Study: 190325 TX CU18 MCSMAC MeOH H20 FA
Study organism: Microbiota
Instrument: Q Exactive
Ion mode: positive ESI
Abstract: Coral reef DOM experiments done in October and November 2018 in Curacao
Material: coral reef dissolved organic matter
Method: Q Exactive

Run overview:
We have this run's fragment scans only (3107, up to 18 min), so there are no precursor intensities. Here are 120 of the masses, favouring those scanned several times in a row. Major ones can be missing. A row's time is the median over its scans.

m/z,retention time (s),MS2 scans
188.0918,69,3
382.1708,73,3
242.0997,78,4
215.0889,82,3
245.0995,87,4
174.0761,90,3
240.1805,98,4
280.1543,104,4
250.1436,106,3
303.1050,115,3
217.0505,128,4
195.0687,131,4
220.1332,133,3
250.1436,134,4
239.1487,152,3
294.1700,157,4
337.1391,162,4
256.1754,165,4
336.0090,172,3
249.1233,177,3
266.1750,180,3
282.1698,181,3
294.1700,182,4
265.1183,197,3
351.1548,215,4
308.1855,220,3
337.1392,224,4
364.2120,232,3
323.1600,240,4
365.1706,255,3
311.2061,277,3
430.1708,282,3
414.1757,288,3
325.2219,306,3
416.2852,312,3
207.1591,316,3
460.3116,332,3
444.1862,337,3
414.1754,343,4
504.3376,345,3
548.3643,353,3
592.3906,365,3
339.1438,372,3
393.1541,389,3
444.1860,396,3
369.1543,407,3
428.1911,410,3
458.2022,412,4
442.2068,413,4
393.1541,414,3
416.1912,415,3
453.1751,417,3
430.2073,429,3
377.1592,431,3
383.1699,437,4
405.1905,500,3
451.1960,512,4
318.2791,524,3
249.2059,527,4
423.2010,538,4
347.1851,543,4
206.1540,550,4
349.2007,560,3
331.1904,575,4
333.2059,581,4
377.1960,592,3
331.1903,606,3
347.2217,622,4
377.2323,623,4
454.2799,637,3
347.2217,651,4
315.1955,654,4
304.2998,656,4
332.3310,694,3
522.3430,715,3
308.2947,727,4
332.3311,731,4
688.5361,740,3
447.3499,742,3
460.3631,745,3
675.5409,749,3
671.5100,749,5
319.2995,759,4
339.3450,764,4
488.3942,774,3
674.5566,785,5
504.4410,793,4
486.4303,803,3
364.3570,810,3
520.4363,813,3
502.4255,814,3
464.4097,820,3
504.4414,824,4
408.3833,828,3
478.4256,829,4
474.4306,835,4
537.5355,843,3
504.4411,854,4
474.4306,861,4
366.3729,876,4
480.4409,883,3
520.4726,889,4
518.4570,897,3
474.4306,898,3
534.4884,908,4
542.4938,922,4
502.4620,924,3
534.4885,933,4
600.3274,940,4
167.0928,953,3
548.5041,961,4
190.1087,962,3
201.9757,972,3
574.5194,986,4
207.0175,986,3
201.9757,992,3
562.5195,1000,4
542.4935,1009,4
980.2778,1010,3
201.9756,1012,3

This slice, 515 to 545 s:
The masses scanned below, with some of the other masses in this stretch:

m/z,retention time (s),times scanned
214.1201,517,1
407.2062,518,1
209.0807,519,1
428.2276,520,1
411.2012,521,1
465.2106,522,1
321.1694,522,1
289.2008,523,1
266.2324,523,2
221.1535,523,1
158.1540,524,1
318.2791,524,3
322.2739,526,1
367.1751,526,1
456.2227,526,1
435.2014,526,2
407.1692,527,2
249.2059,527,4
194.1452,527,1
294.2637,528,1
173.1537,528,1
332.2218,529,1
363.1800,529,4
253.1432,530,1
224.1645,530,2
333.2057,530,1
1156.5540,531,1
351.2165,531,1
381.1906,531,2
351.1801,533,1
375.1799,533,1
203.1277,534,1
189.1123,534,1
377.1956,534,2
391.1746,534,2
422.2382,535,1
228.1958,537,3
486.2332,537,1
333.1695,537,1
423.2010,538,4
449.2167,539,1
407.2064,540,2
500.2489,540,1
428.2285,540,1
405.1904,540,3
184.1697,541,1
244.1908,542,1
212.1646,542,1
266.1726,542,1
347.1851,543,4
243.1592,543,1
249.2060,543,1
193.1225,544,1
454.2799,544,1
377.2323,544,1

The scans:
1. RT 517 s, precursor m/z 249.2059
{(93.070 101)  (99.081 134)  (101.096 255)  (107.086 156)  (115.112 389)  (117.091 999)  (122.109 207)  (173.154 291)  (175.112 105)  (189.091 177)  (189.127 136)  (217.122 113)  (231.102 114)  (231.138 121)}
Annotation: Likely formula C13H28O4 ([M+H]+, ion C13H29O4+). Class: Organooxygen compounds.

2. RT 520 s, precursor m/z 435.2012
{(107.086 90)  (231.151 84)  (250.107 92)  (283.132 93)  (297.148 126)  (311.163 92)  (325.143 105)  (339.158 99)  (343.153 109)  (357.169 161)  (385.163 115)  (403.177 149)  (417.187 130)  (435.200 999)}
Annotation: Precursor loses CH4O to 403.177. Likely formula C23H30O8 ([M+H]+, ion C23H31O8+). Class: Prenol lipids.

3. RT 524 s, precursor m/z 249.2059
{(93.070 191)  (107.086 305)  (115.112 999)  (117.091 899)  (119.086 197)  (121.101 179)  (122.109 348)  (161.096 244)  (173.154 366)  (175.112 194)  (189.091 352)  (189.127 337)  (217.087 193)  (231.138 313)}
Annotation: Likely formula C13H28O4 ([M+H]+, ion C13H29O4+). Class: Organooxygen compounds.

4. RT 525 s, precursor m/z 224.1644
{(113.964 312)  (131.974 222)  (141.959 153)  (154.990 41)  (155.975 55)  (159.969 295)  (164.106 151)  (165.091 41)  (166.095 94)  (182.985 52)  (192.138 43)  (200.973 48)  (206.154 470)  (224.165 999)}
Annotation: Precursor loses H2O to 206.154. Composition C13H22NO2+; not identified further.

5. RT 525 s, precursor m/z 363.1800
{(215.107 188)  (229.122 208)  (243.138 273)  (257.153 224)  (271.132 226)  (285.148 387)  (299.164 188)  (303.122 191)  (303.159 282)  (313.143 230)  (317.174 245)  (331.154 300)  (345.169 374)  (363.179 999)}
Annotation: Precursor loses CH4O to 331.154, CH2O2 to 317.174, C2H4O2 to 303.159, CH2O2 + H2O to 299.164. Likely formula C20H26O6 ([M+H]+, ion C20H27O6+).

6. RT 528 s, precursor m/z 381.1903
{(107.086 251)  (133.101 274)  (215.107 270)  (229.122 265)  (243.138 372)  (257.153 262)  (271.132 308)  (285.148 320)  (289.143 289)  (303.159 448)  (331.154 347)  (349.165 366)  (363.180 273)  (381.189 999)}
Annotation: Likely formula C20H28O7 ([M+H]+, ion C20H29O7+).

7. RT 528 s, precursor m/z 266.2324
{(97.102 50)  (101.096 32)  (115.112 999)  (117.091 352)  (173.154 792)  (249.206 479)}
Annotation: Appears at about the same time as scan 1, and the two masses fit one molecule, C13H28O4, as [M+H]+ there and [M+NH4]+ here. Precursor loses NH3 to 249.206. Likely Tri(propylene glycol) butyl ether, CCCCOCC(C)OCC(C)OCC(C)O (C13H28O4, [M+NH4]+). Class: Organooxygen compounds.
Ranked candidates for C13H28O4 [M+NH4]+: 71% Tri(propylene glycol) butyl ether, CCCCOCC(C)OCC(C)OCC(C)O | 8% 3-[3-(3-butoxypropoxy)propoxy]propan-1-ol, CCCCOCCCOCCCOCCCO | 21% other

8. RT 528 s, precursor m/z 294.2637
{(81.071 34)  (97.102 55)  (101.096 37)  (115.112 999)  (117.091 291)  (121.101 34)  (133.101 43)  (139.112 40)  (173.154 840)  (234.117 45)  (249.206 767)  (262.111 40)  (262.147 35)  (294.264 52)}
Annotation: Precursor loses C2H7N to 249.206. Likely formula C15H32O4 ([M+NH4]+, ion C15H36NO4+).
Ranked candidates for C15H32O4 [M+NH4]+: 11% 1-[2-[2-(2-ethoxypropoxy)propoxy]propoxy]butane, CCCCOCC(C)OCC(C)OCC(C)OCC | 89% other

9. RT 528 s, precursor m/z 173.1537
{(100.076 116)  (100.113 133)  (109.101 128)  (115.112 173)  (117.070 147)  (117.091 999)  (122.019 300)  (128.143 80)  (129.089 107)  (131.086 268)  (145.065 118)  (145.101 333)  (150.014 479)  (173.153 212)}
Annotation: Precursor loses C4H8 to 117.091. Likely formula C10H20O2 ([M+H]+, ion C10H21O2+).

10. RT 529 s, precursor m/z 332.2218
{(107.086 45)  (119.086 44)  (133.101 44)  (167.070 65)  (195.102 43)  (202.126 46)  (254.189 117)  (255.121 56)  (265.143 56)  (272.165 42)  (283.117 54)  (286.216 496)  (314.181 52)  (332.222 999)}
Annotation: Composition C20H30NO3+; not identified further.

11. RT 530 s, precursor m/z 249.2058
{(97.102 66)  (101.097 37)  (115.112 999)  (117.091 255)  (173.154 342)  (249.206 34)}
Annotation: Elutes with scan 7, and the two masses fit one molecule, C13H28O4, as [M+NH4]+ there and [M+H]+ here. So this ion is probably C13H29O4+.

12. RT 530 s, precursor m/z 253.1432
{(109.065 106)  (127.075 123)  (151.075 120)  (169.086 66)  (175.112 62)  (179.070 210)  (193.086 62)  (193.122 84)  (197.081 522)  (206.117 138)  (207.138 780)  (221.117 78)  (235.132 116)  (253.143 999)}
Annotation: Likely formula C14H20O4 ([M+H]+, ion C14H21O4+).

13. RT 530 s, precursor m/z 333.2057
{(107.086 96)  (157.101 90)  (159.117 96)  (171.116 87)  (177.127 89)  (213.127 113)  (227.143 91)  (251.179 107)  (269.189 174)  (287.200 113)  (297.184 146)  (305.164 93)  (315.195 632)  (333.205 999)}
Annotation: Composition C20H29O4+; not identified further.

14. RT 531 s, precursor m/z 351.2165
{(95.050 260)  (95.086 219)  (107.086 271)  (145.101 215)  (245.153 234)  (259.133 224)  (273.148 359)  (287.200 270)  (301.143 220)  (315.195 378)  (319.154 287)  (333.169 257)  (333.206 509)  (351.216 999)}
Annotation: Composition C20H31O5+; not identified further.

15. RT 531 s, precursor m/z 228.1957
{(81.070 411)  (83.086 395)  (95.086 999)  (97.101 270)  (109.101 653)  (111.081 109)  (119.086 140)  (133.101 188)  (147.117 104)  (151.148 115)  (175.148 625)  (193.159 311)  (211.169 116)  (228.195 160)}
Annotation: Composition C13H26NO2+; not identified further. Class: Fatty Acyls.

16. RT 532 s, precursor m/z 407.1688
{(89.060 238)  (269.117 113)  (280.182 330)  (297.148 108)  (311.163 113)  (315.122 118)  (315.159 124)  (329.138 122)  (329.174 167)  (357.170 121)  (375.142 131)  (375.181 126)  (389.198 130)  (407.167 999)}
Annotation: By mass alone: 89.060 C4H9O2+.

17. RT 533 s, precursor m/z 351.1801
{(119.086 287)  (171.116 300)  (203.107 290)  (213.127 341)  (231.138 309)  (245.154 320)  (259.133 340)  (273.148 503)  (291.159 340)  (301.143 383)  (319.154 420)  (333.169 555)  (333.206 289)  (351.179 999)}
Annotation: Precursor loses H2O to 333.169, CH4O to 319.154, C2H4O2 to 291.159, C6H12O6 to 171.116. Likely formula C19H26O6 ([M+H]+, ion C19H27O6+).

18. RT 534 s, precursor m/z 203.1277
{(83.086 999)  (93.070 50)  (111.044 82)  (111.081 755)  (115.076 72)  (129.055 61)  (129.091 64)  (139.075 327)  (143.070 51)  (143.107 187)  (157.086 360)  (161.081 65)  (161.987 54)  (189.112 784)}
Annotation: Likely formula C10H18O4 ([M+H]+, ion C10H19O4+). Class: Fatty Acyls.
Ranked candidates for C10H18O4 [M+H]+: 18% 8-ethoxy-8-oxooctanoic acid, CCOC(=O)CCCCCCC(=O)O | 13% Dimethyl suberate, COC(=O)CCCCCCC(=O)OC | 9% Sebacic acid, O=C(O)CCCCCCCCC(=O)O | 8% COC(=O)CCCCCCCC(=O)O | 52% other

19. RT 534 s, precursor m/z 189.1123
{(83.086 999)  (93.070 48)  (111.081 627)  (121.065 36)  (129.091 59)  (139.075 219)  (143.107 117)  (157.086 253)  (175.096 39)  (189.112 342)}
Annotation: Composition C9H17O4+; not identified further.

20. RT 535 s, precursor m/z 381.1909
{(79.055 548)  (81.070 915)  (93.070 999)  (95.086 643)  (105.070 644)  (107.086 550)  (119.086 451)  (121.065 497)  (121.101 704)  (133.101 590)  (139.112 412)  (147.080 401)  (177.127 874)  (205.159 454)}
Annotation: Ion formula probably C20H29O7+.

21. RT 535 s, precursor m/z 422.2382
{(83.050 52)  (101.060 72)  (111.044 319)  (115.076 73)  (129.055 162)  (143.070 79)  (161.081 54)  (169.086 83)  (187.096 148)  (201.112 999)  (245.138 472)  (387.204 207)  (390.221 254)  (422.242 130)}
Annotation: Likely formula C19H32O9 ([M+NH4]+, ion C19H36NO9+).

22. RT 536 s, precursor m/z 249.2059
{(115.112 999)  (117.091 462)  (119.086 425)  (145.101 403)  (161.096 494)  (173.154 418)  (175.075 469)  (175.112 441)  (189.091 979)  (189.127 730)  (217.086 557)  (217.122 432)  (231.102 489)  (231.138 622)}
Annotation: Elutes with scan 7, and the two masses fit one molecule, C13H28O4, as [M+NH4]+ there and [M+H]+ here. That would make the ion C13H29O4+.

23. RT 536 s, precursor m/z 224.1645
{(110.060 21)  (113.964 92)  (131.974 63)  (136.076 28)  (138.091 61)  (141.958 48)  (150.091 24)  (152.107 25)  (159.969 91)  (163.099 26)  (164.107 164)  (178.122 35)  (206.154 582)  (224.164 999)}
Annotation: Precursor loses H2O to 206.154. Likely formula C13H21NO2 ([M+H]+, ion C13H22NO2+).

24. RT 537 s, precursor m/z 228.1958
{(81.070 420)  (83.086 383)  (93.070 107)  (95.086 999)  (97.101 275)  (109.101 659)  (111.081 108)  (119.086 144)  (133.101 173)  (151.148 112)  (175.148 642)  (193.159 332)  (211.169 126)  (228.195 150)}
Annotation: Composition C13H26NO2+; not identified further. Class: Fatty Acyls.

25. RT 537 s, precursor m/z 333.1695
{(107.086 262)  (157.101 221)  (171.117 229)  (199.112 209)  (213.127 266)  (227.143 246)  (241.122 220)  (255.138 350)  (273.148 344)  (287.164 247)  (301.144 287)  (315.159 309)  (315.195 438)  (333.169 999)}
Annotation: Elutes with scan 17, and the two masses fit one molecule, C19H26O6, as [M+H]+ there and [M+H-H2O]+ here. So this ion is probably C19H25O5+.

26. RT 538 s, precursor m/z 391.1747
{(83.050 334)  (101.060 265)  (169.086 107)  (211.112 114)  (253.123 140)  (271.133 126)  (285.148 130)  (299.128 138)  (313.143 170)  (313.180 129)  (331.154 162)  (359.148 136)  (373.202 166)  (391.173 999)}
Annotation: Precursor loses CH4O to 359.148, C2H4O2 to 331.154, C6H12O6 to 211.112. By mass alone: 101.060 C5H9O2+, 83.050 C5H7O+.

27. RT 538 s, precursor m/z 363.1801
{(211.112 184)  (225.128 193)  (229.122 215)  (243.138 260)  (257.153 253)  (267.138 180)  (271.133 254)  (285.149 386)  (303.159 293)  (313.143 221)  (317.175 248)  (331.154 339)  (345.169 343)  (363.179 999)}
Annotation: Composition C20H27O6+; not identified further.

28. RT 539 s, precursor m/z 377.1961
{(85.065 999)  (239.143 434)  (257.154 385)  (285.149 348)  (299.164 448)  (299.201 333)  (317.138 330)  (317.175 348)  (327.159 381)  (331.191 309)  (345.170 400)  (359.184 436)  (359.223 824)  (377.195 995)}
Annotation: Composition C21H29O6+; not identified further.

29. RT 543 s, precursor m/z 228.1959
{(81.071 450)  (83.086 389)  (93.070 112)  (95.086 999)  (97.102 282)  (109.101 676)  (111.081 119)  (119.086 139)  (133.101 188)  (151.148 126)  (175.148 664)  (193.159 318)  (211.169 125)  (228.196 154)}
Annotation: Composition C13H26NO2+; not identified further. Class: Fatty Acyls.

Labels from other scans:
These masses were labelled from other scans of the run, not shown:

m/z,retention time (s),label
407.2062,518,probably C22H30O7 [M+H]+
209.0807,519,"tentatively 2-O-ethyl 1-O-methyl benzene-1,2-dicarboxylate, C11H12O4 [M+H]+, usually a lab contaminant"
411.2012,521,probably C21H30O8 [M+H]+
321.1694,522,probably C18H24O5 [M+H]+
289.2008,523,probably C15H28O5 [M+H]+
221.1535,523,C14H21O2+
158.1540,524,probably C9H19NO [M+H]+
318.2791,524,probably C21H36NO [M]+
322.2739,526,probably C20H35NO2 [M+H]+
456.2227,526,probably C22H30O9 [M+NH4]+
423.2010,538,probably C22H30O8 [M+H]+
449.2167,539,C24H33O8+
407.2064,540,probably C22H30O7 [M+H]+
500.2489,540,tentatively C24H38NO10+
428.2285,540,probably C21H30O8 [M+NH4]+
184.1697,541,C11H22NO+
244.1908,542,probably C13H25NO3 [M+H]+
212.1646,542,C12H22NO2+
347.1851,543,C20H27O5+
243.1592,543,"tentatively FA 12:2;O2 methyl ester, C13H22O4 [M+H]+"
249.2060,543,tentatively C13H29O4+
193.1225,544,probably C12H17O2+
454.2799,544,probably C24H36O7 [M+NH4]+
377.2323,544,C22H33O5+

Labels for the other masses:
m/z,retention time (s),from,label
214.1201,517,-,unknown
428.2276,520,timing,probably [M+NH4]+ of the molecule that gives 411.2012 (C21H30O8)
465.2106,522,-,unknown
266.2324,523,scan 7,"likely Tri(propylene glycol) butyl ether, C13H28O4 [M+NH4]+, usually a lab contaminant"
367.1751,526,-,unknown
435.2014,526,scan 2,probably C23H30O8 [M+H]+
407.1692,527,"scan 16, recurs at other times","unknown (perhaps background, or a peak's tail)"
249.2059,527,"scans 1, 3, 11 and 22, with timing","probably [M+H]+ of the molecule that gives 266.2324 (likely Tri(propylene glycol) butyl ether), usually a lab contaminant"
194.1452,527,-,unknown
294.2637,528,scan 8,probably C15H32O4 [M+NH4]+
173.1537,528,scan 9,probably C10H20O2 [M+H]+
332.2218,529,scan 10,C20H30NO3+
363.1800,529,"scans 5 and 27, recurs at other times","probably C20H26O6 [M+H]+ (perhaps background, or a peak's tail)"
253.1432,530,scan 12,probably C14H20O4 [M+H]+
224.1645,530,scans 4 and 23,probably C13H21NO2 [M+H]+
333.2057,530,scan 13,probably C20H29O4+
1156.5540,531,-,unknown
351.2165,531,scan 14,C20H31O5+
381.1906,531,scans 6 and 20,probably C20H28O7 [M+H]+
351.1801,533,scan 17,probably C19H26O6 [M+H]+
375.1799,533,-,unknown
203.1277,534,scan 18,probably C10H18O4 [M+H]+
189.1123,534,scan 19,C9H17O4+
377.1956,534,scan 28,C21H29O6+
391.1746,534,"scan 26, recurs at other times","unknown (perhaps background, or a peak's tail)"
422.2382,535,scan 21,probably C19H32O9 [M+NH4]+
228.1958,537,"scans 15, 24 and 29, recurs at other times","C13H26NO2+ (perhaps background, or a peak's tail)"
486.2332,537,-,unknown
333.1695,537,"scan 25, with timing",probably [M+H-H2O]+ of the molecule that gives 351.1801 (C19H26O6)
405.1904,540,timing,probably [M+H-H2O]+ of the molecule that gives 423.2010 (C22H30O8)
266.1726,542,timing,probably [M+Na]+ of the molecule that gives 244.1908 (C13H25NO3)

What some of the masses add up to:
- At 521 s, 2 masses probably come from one molecule, C21H30O8: 411.2012 [M+H]+ and 428.2276 [M+NH4]+.
- At 523 s, 2 masses probably come from one molecule, likely Tri(propylene glycol) butyl ether (C13H28O4), usually a lab contaminant: 266.2324 [M+NH4]+ and 249.2059 [M+H]+.
- At 533 s, 2 masses probably come from one molecule, C19H26O6: 351.1801 [M+H]+ and 333.1695 [M+H-H2O]+.
- At 538 s, 2 masses probably come from one molecule, C22H30O8: 423.2010 [M+H]+ and 405.1904 [M+H-H2O]+.
- At 542 s, 2 masses probably come from one molecule, C13H25NO3: 244.1908 [M+H]+ and 266.1726 [M+Na]+.